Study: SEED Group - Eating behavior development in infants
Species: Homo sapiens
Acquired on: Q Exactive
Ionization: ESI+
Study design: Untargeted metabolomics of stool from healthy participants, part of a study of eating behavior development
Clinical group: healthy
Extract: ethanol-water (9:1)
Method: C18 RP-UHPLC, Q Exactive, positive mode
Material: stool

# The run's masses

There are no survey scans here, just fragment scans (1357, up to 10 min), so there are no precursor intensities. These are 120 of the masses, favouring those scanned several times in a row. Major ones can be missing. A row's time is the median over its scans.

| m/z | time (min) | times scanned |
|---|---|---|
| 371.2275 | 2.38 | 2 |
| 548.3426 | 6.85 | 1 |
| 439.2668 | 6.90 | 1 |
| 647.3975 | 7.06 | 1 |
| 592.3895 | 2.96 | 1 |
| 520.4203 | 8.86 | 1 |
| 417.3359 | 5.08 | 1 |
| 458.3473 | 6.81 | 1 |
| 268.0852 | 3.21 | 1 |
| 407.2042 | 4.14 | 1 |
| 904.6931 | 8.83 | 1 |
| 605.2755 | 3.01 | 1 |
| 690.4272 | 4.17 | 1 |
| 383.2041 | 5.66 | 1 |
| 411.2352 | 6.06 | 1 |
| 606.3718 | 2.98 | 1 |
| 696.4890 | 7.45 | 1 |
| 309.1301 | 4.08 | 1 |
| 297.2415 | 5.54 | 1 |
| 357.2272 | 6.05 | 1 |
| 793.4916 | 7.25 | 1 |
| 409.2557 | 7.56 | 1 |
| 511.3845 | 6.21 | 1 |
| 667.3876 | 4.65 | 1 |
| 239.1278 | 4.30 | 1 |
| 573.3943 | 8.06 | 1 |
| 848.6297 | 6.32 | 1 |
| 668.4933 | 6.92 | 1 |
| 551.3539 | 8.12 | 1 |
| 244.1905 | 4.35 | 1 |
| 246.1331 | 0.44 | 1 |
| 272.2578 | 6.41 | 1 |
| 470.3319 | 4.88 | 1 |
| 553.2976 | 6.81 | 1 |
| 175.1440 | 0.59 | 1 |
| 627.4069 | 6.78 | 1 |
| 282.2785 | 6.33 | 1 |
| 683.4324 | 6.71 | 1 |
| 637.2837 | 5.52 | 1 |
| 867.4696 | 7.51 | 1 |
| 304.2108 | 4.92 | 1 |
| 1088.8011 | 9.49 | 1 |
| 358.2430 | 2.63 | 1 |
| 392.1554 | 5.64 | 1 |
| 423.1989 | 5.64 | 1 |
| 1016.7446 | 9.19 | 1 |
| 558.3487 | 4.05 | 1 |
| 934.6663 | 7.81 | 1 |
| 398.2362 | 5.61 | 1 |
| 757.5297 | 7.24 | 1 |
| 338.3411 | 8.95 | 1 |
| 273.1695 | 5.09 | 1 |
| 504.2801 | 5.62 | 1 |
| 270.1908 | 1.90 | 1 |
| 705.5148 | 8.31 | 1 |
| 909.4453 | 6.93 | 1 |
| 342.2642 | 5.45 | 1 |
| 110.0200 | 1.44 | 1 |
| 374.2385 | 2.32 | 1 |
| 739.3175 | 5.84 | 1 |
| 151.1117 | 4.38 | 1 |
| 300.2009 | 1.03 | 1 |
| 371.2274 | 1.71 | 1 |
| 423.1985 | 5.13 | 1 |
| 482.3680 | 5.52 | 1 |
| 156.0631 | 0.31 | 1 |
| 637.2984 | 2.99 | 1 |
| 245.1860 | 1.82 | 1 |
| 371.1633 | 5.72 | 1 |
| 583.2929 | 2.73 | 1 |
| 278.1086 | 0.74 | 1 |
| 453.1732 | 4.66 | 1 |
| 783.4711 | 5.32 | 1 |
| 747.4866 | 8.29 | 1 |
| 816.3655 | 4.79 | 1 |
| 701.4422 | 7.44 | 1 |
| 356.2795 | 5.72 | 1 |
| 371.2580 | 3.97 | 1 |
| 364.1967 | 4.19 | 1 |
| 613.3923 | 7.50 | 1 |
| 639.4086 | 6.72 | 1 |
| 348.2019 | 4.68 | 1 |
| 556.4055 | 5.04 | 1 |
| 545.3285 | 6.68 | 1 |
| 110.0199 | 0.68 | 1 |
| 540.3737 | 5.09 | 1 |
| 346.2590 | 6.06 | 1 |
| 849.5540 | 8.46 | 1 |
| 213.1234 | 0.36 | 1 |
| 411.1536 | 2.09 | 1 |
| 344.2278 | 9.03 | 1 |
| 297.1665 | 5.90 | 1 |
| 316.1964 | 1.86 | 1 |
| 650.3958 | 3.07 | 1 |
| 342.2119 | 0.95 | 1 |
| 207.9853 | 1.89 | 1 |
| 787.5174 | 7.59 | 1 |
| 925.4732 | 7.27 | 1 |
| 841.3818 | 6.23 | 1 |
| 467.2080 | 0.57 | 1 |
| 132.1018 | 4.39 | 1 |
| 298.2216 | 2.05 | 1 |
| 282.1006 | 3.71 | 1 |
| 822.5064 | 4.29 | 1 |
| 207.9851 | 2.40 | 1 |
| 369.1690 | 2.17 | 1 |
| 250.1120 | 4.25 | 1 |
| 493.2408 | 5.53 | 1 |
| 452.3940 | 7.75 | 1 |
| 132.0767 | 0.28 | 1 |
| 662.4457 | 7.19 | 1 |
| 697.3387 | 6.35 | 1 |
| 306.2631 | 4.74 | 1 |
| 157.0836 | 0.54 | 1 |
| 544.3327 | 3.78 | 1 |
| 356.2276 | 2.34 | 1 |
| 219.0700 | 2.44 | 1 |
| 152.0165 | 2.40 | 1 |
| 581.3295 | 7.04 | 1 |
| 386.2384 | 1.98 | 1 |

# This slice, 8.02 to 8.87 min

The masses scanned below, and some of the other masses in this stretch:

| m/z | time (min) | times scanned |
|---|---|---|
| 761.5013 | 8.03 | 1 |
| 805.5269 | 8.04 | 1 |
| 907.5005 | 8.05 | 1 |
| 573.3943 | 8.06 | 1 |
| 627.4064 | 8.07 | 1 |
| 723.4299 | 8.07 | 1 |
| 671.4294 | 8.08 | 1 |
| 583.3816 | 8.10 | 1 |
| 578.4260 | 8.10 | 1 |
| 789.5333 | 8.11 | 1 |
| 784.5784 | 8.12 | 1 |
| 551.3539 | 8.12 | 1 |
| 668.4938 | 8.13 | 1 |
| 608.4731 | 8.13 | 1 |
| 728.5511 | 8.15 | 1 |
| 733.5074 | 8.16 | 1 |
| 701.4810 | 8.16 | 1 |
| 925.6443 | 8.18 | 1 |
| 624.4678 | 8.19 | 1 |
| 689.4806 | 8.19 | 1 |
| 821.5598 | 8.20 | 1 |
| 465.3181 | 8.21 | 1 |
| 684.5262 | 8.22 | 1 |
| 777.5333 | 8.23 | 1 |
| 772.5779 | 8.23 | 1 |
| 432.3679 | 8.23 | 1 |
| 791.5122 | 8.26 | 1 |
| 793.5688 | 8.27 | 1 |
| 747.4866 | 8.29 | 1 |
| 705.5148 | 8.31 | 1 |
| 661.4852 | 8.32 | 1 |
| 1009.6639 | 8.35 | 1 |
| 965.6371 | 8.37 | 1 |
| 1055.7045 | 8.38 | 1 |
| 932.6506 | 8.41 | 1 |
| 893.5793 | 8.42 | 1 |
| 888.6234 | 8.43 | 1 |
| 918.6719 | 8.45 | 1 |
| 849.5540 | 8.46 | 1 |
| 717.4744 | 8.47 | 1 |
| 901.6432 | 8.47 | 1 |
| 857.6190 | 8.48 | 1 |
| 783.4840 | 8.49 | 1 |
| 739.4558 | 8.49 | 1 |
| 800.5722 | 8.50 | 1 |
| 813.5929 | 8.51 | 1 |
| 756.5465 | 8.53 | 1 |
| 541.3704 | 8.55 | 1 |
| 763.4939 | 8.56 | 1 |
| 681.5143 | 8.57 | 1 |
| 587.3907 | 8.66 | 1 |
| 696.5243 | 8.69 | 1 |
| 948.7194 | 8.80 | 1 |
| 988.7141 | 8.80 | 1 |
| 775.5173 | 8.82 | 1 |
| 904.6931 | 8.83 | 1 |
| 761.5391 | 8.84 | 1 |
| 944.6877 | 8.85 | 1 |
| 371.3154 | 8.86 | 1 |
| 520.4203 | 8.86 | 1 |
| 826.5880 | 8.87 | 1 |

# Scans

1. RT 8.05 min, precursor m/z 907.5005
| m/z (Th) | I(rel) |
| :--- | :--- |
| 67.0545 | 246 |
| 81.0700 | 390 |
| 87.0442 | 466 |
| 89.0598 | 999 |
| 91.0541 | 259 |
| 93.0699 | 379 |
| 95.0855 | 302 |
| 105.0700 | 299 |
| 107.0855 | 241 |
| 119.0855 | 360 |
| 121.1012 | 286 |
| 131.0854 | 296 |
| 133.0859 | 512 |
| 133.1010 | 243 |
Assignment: By mass alone: 131.0854 C10H11+, 121.1012 C9H13+, 119.0855 C9H11+, 107.0855 C8H11+, 105.0700 C8H9+, 95.0855 C7H11+, 93.0699 C7H9+, 91.0541 C7H7+, 89.0598 C4H9O2+, 87.0442 C4H7O2+, 81.0700 C6H9+, 67.0545 C5H7+. No confident formula. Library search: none.

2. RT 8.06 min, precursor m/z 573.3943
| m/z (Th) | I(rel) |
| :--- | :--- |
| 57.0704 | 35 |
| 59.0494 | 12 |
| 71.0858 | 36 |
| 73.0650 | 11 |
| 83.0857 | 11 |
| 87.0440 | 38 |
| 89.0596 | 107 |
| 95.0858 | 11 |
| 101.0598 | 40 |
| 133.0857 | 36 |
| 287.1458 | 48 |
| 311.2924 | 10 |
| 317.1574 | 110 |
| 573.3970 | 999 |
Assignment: By mass alone: 101.0598 C5H9O2+, 95.0858 C7H11+, 89.0596 C4H9O2+, 87.0440 C4H7O2+, 83.0857 C6H11+, 73.0650 C4H9O+, 71.0858 C5H11+, 59.0494 C3H7O+, 57.0704 C4H9+. No confident formula. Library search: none.

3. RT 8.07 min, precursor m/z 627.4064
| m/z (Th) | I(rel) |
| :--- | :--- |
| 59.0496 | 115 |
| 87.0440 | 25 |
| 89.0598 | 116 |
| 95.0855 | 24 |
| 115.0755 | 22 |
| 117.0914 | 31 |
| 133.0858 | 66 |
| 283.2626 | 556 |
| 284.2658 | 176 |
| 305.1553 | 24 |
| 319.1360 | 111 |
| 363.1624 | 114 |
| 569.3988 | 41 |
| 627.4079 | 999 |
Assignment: Tentative composition C32H60NaO10+. Confidence 0.59.
Annotated peaks: 627.4079: C32H60NaO10+ (precursor) | 363.1624: C14H28NaO9+ | 319.1360: C12H24NaO8+ | 283.2626: C18H35O2+ | 117.0914: C6H13O2+ | 95.0855: C7H11+ | 89.0598: C4H9O2+ | 87.0440: C4H7O2+ | 59.0496: C3H7O+
Possible structures for C32H60O10 [M+Na]+ (probability): Tween 80, CCCCCCCCC=CCCCCCCCC(=O)OCCOCC(OCCO)C1OCC(OCCO)C1OCCO, p=14% | CCCCCCCCC=CCCCCCCCC(=O)OCCOCCOCCOCCOCCOCCOCC(=O)O (in silico), p=3% | not listed, p=83%

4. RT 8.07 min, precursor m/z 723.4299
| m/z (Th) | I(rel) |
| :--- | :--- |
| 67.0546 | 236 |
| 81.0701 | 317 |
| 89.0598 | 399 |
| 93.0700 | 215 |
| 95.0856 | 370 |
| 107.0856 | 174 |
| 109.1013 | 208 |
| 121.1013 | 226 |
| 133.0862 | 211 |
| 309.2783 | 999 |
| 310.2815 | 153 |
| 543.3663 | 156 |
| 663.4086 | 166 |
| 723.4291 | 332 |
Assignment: Tentative composition C39H63O12+. A better scan would help confirm this. Confidence 0.52.
Annotated peaks: 723.4291: C39H63O12+ (precursor) | 663.4086: C37H59O10+ (loss of C2H4O2) | 543.3663: C33H51O6+ (loss of C6H12O6) | 309.2783: C20H37O2+ | 121.1013: C9H13+ | 109.1013: C8H13+ | 107.0856: C8H11+ | 95.0856: C7H11+ | 93.0700: C7H9+ | 89.0598: C4H9O2+ | 81.0701: C6H9+ | 67.0546: C5H7+

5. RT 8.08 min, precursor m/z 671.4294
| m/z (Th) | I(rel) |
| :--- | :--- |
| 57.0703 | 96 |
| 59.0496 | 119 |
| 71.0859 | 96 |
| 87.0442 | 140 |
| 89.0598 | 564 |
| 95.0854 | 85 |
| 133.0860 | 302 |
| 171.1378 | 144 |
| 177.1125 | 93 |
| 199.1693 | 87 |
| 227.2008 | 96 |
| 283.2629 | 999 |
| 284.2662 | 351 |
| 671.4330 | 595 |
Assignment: By mass alone: 171.1378 C10H19O2+, 95.0854 C7H11+, 89.0598 C4H9O2+, 87.0442 C4H7O2+, 71.0859 C5H11+, 59.0496 C3H7O+, 57.0703 C4H9+. No confident formula. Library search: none.

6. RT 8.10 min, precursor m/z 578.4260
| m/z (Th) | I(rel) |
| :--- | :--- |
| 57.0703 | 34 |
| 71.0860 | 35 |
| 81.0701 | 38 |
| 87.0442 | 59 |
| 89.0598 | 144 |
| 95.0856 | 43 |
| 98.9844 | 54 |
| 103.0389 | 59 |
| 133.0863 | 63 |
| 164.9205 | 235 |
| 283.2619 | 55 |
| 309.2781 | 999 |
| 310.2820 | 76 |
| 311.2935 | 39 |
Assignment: Tentative composition C30H60NO9+. Confidence 0.56.
Annotated peaks: 309.2781: C20H37O2+ | 103.0389: C4H7O3+ | 95.0856: C7H11+ | 89.0598: C4H9O2+ | 87.0442: C4H7O2+
Possible structures for C30H56O9 [M+NH4]+ (probability): CCCCCCCCC=CCCCCCCCC(=O)OCCOCCOCCOCCOCCOCC(=O)O (in silico), p=12% | not listed, p=88%

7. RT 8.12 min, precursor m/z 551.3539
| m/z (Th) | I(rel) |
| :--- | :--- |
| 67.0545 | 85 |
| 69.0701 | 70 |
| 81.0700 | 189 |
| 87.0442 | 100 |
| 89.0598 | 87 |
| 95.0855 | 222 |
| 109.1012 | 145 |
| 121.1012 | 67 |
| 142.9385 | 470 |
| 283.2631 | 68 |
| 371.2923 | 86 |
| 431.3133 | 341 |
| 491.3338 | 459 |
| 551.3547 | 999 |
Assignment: Likely formula C29H52O8 ([M+Na]+, ion C29H52NaO8+). Confidence 0.96.
Annotated peaks: 551.3547: C29H52NaO8+ (precursor) | 491.3338: C27H48NaO6+ (loss of C2H4O2) | 431.3133: C25H44NaO4+ (loss of C4H8O4) | 371.2923: C23H40NaO2+ (loss of C6H12O6) | 283.2631: C18H35O2+ | 121.1012: C9H13+ | 109.1012: C8H13+ | 95.0855: C7H11+ | 87.0442: C4H7O2+ | 81.0700: C6H9+ | 69.0701: C5H9+ | 67.0545: C5H7+

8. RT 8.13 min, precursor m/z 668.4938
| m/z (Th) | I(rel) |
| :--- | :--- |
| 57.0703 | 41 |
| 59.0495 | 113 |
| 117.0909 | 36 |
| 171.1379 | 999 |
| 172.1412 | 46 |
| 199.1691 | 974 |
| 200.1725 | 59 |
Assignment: Tentatively CCCCCCCCCC(=O)OCCOCCOCCOCCOCCOCCOCCOCCOC(=O)CCCCCCC (C34H66O11, [M+NH4]+). Confidence 0.52.
Annotated peaks: 199.1691: C12H23O2+ | 171.1379: C10H19O2+ | 59.0495: C3H7O+ | 57.0703: C4H9+
Possible structures for C34H66O11 [M+NH4]+ (probability): CCCCCCCCCC(=O)OCCOCCOCCOCCOCCOCCOCCOCCOC(=O)CCCCCCC, p=52% | CCCCCCCCCC(=O)OCCOCCOCCOCCOCCOCCOCCOCCOC(=O)C(CC)CCCC, p=18% | not listed, p=30%

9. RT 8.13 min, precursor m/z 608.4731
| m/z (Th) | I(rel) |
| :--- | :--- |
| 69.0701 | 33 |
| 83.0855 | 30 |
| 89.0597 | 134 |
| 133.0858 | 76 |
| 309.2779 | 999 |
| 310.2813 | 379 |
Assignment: Likely formula C32H62O9 ([M+NH4]+, ion C32H66NO9+). Confidence 1.00.
Annotated peaks: 309.2779: C20H37O2+
Possible structures for C32H62O9 [M+NH4]+ (probability): CCCCCCCCC=CCCCCCCCC(=O)OCCOCCOCCOCCOCCOCCOCCO (in silico), p=17% | not listed, p=83%

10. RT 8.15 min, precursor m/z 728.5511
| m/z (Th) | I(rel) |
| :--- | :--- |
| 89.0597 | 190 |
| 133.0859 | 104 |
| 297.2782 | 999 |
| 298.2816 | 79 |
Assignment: Likely formula C37H74O12 ([M+NH4]+, ion C37H78NO12+). Confidence 0.87.
Annotated peaks: 297.2782: C19H37O2+ | 89.0597: C4H9O2+
Possible structures for C37H74O12 [M+NH4]+ (probability): CCCCCCCCCCCCCCCCC(=O)OCCOCCOCCOCCOCCOCCOCCOCCOCCOCCO (in silico), p=19% | not listed, p=81%

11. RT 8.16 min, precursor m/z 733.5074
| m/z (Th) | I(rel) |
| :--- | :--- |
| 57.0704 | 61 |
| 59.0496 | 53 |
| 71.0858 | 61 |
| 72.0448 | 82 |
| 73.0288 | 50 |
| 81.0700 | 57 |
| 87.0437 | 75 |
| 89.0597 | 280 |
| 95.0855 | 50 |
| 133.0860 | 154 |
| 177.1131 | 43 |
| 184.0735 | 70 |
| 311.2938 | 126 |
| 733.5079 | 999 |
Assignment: Comes out with scan 10, and together they fit one molecule, C37H74O12, as [M+NH4]+ there and [M+Na]+ here. So this ion is probably C37H74NaO12+.
Annotated peaks: 733.5079: C37H74NaO12+ (precursor) | 311.2938: C20H39O2+ | 177.1131: C8H17O4+ | 95.0855: C7H11+ | 89.0597: C4H9O2+ | 87.0437: C4H7O2+ | 81.0700: C6H9+ | 73.0288: C3H5O2+ | 71.0858: C5H11+ | 59.0496: C3H7O+ | 57.0704: C4H9+

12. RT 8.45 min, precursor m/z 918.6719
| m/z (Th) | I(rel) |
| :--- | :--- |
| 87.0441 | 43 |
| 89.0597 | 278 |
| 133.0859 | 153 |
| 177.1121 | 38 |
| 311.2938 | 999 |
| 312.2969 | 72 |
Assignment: Likely CCCCCCCCCCCCCCCCCC(=O)OCCOCCOCCOCCOCCOCCOCCOCCOCCOCCOCCOCCOCCOCCO or a close isomer (C46H92O16, [M+NH4]+). Confidence 0.70.
Annotated peaks: 311.2938: C20H39O2+ | 89.0597: C4H9O2+ | 87.0441: C4H7O2+

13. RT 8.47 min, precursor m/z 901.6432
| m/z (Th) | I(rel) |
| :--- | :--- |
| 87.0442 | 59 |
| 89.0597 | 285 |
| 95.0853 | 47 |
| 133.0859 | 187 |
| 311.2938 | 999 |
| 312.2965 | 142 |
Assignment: Appears at about the same time as scan 12, and together they fit one molecule, C46H92O16, as [M+NH4]+ there and [M+H]+ here. So this ion is probably C46H93O16+.
Annotated peaks: 311.2938: C20H39O2+ | 95.0853: C7H11+ | 89.0597: C4H9O2+ | 87.0442: C4H7O2+
Possible structures for C46H92O16 [M+H]+ (probability): CCCCCCCCCCCCCCCCCC(=O)OCCOCCOCCOCCOCCOCCOCCOCCOCCOCCOCCOCCOCCOCCO, p=49% | not listed, p=51%

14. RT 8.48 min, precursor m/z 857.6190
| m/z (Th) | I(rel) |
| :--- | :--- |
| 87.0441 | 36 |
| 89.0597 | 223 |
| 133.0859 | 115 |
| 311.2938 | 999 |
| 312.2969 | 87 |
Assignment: Tentative composition C44H89O15+. Confidence 0.73.
Annotated peaks: 311.2938: C20H39O2+ | 89.0597: C4H9O2+

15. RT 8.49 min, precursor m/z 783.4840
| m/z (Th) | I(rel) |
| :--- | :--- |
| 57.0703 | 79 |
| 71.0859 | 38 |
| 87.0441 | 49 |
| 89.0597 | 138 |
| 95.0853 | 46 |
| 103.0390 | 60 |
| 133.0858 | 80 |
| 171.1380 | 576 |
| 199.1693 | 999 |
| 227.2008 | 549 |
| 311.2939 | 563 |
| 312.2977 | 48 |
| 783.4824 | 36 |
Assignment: By mass alone: 171.1380 C10H19O2+, 103.0390 C4H7O3+, 89.0597 C4H9O2+, 57.0703 C4H9+. No confident formula. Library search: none.

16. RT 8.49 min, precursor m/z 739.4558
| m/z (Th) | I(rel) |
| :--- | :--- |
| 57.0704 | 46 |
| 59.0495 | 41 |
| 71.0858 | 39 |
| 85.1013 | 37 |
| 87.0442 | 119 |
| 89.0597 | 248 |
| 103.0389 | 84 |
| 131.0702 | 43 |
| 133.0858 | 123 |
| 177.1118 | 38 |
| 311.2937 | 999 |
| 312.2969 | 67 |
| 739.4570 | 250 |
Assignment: By mass alone: 103.0389 C4H7O3+, 89.0597 C4H9O2+, 87.0442 C4H7O2+. Ranked ion formulas (unconfirmed): C40H68O10P+ 0.19. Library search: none.

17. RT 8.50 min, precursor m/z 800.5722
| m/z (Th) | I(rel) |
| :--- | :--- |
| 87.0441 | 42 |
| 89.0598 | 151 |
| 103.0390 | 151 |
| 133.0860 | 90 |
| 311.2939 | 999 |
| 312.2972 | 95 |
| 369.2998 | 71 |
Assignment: Likely CCCCCCCCCCCCCCCCCC(=O)OCCOCCOCCOCCOCCOCCOCCOCCOCCOCCOCC(=O)O or a close isomer (C40H78O14, [M+NH4]+). Confidence 0.74.
Annotated peaks: 369.2998: C22H41O4+ | 311.2939: C20H39O2+ | 103.0390: C4H7O3+ | 89.0598: C4H9O2+ | 87.0441: C4H7O2+

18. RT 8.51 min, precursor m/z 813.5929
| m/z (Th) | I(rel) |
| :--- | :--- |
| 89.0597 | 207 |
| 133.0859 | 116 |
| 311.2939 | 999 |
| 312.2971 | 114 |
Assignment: [M+H]+ of C42H84O14; a weak lead is CCCCCCCCCCCCCCCCCC(=O)OCCOCCOCCOCCOCCOCCOCCOCCOCCOCCOCCOCCO or something close to it. Confidence 0.68. Class: Fatty Acyls.
Annotated peaks: 311.2939: C20H39O2+ | 89.0597: C4H9O2+

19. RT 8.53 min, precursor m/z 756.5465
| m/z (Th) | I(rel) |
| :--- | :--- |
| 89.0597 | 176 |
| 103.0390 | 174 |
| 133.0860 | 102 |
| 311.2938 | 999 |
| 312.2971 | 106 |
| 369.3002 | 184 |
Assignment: Likely CCCCCCCCCCCCCCCCCC(=O)OCCOCCOCCOCCOCCOCCOCCOCCOCCOCC(=O)O or a close isomer (C38H74O13, [M+NH4]+). Confidence 0.73.
Annotated peaks: 369.3002: C22H41O4+ | 311.2938: C20H39O2+ | 103.0390: C4H7O3+ | 89.0597: C4H9O2+

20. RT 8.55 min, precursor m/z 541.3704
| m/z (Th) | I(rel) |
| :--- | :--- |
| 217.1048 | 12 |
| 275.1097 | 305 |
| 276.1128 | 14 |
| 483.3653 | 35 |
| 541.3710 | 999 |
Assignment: Likely CCCCCCCCCCCCCCCCCC(=O)OCCOCCOCCOCCOCC(=O)O or a close isomer (C28H54O8, [M+Na]+). Confidence 0.79.
Annotated peaks: 541.3710: C28H54NaO8+ (precursor) | 483.3653: C26H52NaO6+ (loss of C2H2O2) | 275.1097: C10H20NaO7+

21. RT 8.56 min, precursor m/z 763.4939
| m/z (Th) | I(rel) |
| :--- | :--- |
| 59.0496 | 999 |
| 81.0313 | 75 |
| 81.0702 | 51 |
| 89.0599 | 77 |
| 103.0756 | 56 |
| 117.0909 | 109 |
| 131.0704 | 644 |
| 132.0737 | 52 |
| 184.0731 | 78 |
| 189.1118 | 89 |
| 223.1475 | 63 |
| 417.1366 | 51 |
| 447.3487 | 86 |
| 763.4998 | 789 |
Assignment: By mass alone: 131.0704 C6H11O3+, 117.0909 C6H13O2+, 103.0756 C5H11O2+, 89.0599 C4H9O2+, 81.0702 C6H9+, 59.0496 C3H7O+. No confident formula. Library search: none.

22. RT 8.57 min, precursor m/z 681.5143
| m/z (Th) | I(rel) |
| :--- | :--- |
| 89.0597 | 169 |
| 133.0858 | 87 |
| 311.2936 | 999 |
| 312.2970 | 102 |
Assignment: [M+H]+ of C36H72O11; a weak lead is CCCCCCCCCCCCCCCCCC(=O)OCCOCCOCCOCCOCCOCCOCCOCCOCCO or something close to it. Confidence 0.68. Class: Fatty Acyls.
Annotated peaks: 311.2936: C20H39O2+ | 89.0597: C4H9O2+

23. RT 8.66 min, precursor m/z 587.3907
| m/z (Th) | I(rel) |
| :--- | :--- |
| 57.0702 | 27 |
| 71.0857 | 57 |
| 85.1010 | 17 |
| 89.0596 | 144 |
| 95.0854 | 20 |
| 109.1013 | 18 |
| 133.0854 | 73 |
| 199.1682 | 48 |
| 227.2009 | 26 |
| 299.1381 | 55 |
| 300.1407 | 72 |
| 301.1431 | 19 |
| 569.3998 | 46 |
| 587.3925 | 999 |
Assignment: By mass alone: 109.1013 C8H13+, 95.0854 C7H11+, 89.0596 C4H9O2+, 85.1010 C6H13+, 71.0857 C5H11+, 57.0702 C4H9+. Ranked ion formulas (unconfirmed): C30H55N2O9+ 0.21. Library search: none.

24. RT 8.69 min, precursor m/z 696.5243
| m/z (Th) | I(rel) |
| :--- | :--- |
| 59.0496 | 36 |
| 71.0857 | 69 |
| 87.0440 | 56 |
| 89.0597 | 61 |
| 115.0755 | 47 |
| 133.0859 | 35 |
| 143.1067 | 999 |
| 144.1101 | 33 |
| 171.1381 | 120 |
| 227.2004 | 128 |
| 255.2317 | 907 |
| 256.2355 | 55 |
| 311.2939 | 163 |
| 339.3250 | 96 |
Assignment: Likely formula C36H70O11 ([M+NH4]+, ion C36H74NO11+). A better scan would help confirm this. Confidence 0.72.
Annotated peaks: 339.3250: C22H43O2+ | 311.2939: C20H39O2+ | 255.2317: C16H31O2+ | 227.2004: C14H27O2+ | 171.1381: C10H19O2+ | 143.1067: C8H15O2+ | 115.0755: C6H11O2+ | 89.0597: C4H9O2+ | 87.0440: C4H7O2+ | 71.0857: C5H11+
Possible structures for C36H70O11 [M+NH4]+ (probability): CCCCCCCCCCCC(=O)OCCOCCOCCOCCOCCOCCOCCOCCOC(=O)CCCCCCC, p=14% | not listed, p=86%

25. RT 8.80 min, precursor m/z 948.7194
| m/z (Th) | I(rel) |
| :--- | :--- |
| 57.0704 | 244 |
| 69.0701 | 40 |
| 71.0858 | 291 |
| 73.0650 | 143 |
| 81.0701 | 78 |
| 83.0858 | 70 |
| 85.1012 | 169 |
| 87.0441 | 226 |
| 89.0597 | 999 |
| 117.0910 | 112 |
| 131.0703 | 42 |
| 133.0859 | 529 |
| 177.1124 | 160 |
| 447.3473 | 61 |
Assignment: Likely formula C48H98O16 ([M+NH4]+, ion C48H102NO16+). A better scan would help confirm this. Confidence 0.82.
Annotated peaks: 447.3473: C28H47O4+ | 177.1124: C8H17O4+ | 131.0703: C6H11O3+ | 117.0910: C6H13O2+ | 89.0597: C4H9O2+ | 87.0441: C4H7O2+ | 85.1012: C6H13+ | 83.0858: C6H11+ | 81.0701: C6H9+ | 73.0650: C4H9O+ | 71.0858: C5H11+ | 57.0704: C4H9+
Possible structures for C48H98O16 [M+NH4]+ (probability): CCCCCCCCCCCCCCCCCCOCCOCCOCCOCCOCCOCCOCCOCCOCCOCCOCCOCCOCCOCCOCCO, p=39% | not listed, p=61%

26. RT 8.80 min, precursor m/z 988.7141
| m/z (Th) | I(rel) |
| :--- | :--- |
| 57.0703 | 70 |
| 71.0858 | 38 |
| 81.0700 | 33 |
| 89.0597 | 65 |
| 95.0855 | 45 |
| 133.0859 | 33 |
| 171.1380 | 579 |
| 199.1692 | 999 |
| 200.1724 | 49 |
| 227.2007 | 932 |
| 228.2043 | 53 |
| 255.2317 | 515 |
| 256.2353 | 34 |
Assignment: Likely formula C50H98O17 ([M+NH4]+, ion C50H102NO17+). Confidence 0.75.
Annotated peaks: 255.2317: C16H31O2+ | 227.2007: C14H27O2+ | 199.1692: C12H23O2+ | 171.1380: C10H19O2+ | 95.0855: C7H11+ | 89.0597: C4H9O2+ | 57.0703: C4H9+
Possible structures for C50H98O17 [M+NH4]+ (probability): CCCCCCCCCCCC(=O)OCCOCCOCCOCCOCCOCCOCCOCCOCCOCCOCCOCCOCCOCCOC(=O)CCCCCCCCC (in silico), p=16% | not listed, p=84%

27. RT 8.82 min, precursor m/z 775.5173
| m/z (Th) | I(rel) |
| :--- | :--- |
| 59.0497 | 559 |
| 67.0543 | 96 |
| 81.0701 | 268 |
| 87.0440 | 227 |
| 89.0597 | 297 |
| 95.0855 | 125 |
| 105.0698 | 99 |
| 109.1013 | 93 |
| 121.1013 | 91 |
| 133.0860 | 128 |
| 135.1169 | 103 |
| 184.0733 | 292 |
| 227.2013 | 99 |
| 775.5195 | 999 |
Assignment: By mass alone: 135.1169 C10H15+, 121.1013 C9H13+, 109.1013 C8H13+, 105.0698 C8H9+, 95.0855 C7H11+, 89.0597 C4H9O2+, 87.0440 C4H7O2+, 81.0701 C6H9+, 67.0543 C5H7+, 59.0497 C3H7O+. No confident formula. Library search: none.

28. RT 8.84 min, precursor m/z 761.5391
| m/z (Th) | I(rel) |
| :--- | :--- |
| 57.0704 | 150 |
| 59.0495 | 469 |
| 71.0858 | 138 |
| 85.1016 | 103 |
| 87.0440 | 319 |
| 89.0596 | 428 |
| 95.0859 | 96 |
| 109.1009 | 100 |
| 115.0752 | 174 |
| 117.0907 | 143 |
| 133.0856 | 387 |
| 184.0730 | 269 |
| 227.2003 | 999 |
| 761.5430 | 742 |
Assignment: By mass alone: 117.0907 C6H13O2+, 115.0752 C6H11O2+, 109.1009 C8H13+, 95.0859 C7H11+, 89.0596 C4H9O2+, 87.0440 C4H7O2+, 85.1016 C6H13+, 71.0858 C5H11+, 59.0495 C3H7O+, 57.0704 C4H9+. No confident formula. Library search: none.

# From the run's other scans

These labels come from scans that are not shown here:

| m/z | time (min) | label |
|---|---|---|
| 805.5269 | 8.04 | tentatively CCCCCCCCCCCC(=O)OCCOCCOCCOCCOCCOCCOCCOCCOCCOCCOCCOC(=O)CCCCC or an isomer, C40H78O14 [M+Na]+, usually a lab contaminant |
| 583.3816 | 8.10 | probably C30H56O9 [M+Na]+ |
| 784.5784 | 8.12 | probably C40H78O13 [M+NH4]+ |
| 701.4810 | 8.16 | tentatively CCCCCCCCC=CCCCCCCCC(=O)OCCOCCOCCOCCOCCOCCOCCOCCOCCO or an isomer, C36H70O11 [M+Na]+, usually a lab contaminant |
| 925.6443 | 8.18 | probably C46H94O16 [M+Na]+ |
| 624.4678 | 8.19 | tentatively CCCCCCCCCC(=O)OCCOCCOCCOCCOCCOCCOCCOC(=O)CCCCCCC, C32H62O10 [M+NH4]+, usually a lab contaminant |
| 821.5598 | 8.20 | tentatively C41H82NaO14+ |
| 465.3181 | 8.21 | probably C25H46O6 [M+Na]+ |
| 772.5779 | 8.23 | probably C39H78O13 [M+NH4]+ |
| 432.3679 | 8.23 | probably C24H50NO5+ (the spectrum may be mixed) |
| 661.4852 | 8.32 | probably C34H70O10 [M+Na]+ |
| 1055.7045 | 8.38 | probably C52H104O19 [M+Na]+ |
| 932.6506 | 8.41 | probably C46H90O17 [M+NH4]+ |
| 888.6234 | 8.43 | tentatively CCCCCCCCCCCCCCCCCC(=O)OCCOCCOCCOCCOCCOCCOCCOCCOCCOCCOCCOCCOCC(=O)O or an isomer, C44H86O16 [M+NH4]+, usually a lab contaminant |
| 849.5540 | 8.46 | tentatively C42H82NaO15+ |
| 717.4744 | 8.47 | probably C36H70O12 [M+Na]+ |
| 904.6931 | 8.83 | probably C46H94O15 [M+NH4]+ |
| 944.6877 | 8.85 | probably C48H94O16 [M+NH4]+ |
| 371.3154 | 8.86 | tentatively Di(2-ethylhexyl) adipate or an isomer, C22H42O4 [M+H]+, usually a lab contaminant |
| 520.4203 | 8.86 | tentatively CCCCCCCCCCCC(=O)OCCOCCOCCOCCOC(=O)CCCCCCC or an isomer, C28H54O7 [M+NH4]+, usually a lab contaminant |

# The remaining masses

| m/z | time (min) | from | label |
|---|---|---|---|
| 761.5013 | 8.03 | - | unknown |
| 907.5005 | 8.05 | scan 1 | unknown |
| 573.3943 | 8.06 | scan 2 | unknown |
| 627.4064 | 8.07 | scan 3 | tentatively C32H60NaO10+ |
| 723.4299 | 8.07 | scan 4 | tentatively C39H63O12+ |
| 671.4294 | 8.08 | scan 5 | unknown |
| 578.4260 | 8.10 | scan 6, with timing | probably [M+NH4]+ of the molecule that gives 583.3816 (C30H56O9) |
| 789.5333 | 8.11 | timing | probably [M+Na]+ of the molecule that gives 784.5784 (C40H78O13) |
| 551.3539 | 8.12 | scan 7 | probably C29H52O8 [M+Na]+ |
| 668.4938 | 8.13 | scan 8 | tentatively CCCCCCCCCC(=O)OCCOCCOCCOCCOCCOCCOCCOCCOC(=O)CCCCCCC, C34H66O11 [M+NH4]+, usually a lab contaminant |
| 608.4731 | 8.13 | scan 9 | probably C32H62O9 [M+NH4]+ |
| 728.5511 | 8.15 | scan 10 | probably C37H74O12 [M+NH4]+ |
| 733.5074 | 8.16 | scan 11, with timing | probably [M+Na]+ of the molecule that gives 728.5511 (C37H74O12) |
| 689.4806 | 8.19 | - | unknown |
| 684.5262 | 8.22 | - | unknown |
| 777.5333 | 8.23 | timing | probably [M+Na]+ of the molecule that gives 772.5779 (C39H78O13) |
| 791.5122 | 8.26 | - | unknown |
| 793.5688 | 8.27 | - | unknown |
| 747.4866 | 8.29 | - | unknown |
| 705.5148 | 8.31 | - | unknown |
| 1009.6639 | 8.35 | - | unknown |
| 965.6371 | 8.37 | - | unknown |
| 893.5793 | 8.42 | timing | probably [M+Na]+ of the molecule that gives 888.6234 (C44H86O16), usually a lab contaminant |
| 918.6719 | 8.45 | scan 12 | likely CCCCCCCCCCCCCCCCCC(=O)OCCOCCOCCOCCOCCOCCOCCOCCOCCOCCOCCOCCOCCOCCO or an isomer, C46H92O16 [M+NH4]+, usually a lab contaminant |
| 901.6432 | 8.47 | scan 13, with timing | probably [M+H]+ of the molecule that gives 918.6719 (C46H92O16), usually a lab contaminant |
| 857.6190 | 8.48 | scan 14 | tentatively C44H89O15+ |
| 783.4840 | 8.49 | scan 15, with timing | probably [M+2Na-H]+ of the molecule that gives 756.5465 (C38H74O13), usually a lab contaminant |
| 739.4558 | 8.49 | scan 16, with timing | probably [M+2Na-H]+ of the molecule that gives 717.4744 (C36H70O12) |
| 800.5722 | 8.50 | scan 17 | likely CCCCCCCCCCCCCCCCCC(=O)OCCOCCOCCOCCOCCOCCOCCOCCOCCOCCOCC(=O)O or an isomer, C40H78O14 [M+NH4]+, usually a lab contaminant |
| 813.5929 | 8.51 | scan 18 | tentatively CCCCCCCCCCCCCCCCCC(=O)OCCOCCOCCOCCOCCOCCOCCOCCOCCOCCOCCOCCO or an isomer, C42H84O14 [M+H]+, usually a lab contaminant |
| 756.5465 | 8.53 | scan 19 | likely CCCCCCCCCCCCCCCCCC(=O)OCCOCCOCCOCCOCCOCCOCCOCCOCCOCC(=O)O or an isomer, C38H74O13 [M+NH4]+, usually a lab contaminant |
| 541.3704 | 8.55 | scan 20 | likely CCCCCCCCCCCCCCCCCC(=O)OCCOCCOCCOCCOCC(=O)O or an isomer, C28H54O8 [M+Na]+, usually a lab contaminant |
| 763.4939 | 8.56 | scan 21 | unknown |
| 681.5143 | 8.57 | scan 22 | tentatively CCCCCCCCCCCCCCCCCC(=O)OCCOCCOCCOCCOCCOCCOCCOCCOCCO or an isomer, C36H72O11 [M+H]+, usually a lab contaminant |
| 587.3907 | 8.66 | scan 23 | unknown |
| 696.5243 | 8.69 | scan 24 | probably C36H70O11 [M+NH4]+ |
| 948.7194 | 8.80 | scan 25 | probably C48H98O16 [M+NH4]+ |
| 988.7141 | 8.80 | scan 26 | probably C50H98O17 [M+NH4]+ |
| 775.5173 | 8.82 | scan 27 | unknown |
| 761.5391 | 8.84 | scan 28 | unknown |
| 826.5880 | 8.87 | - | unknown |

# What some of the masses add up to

- At 8.10 min, 2 masses probably come from one molecule, C30H56O9: 583.3816 [M+Na]+ and 578.4260 [M+NH4]+.
- At 8.12 min, 2 masses probably come from one molecule, C40H78O13: 784.5784 [M+NH4]+ and 789.5333 [M+Na]+.
- At 8.15 min, 2 masses probably come from one molecule, C37H74O12: 728.5511 [M+NH4]+ and 733.5074 [M+Na]+.
- At 8.23 min, 2 masses probably come from one molecule, C39H78O13: 772.5779 [M+NH4]+ and 777.5333 [M+Na]+.
- At 8.43 min, 2 masses probably come from one molecule, tentatively CCCCCCCCCCCCCCCCCC(=O)OCCOCCOCCOCCOCCOCCOCCOCCOCCOCCOCCOCCOCC(=O)O or an isomer (C44H86O16), usually a lab contaminant: 888.6234 [M+NH4]+ and 893.5793 [M+Na]+.
- At 8.45 min, 2 masses probably come from one molecule, likely CCCCCCCCCCCCCCCCCC(=O)OCCOCCOCCOCCOCCOCCOCCOCCOCCOCCOCCOCCOCCOCCO or an isomer (C46H92O16), usually a lab contaminant: 918.6719 [M+NH4]+ and 901.6432 [M+H]+.
- At 8.47 min, 2 masses probably come from one molecule, C36H70O12: 717.4744 [M+Na]+ and 739.4558 [M+2Na-H]+.
- At 8.53 min, 2 masses probably come from one molecule, likely CCCCCCCCCCCCCCCCCC(=O)OCCOCCOCCOCCOCCOCCOCCOCCOCCOCC(=O)O or an isomer (C38H74O13), usually a lab contaminant: 756.5465 [M+NH4]+ and 783.4840 [M+2Na-H]+.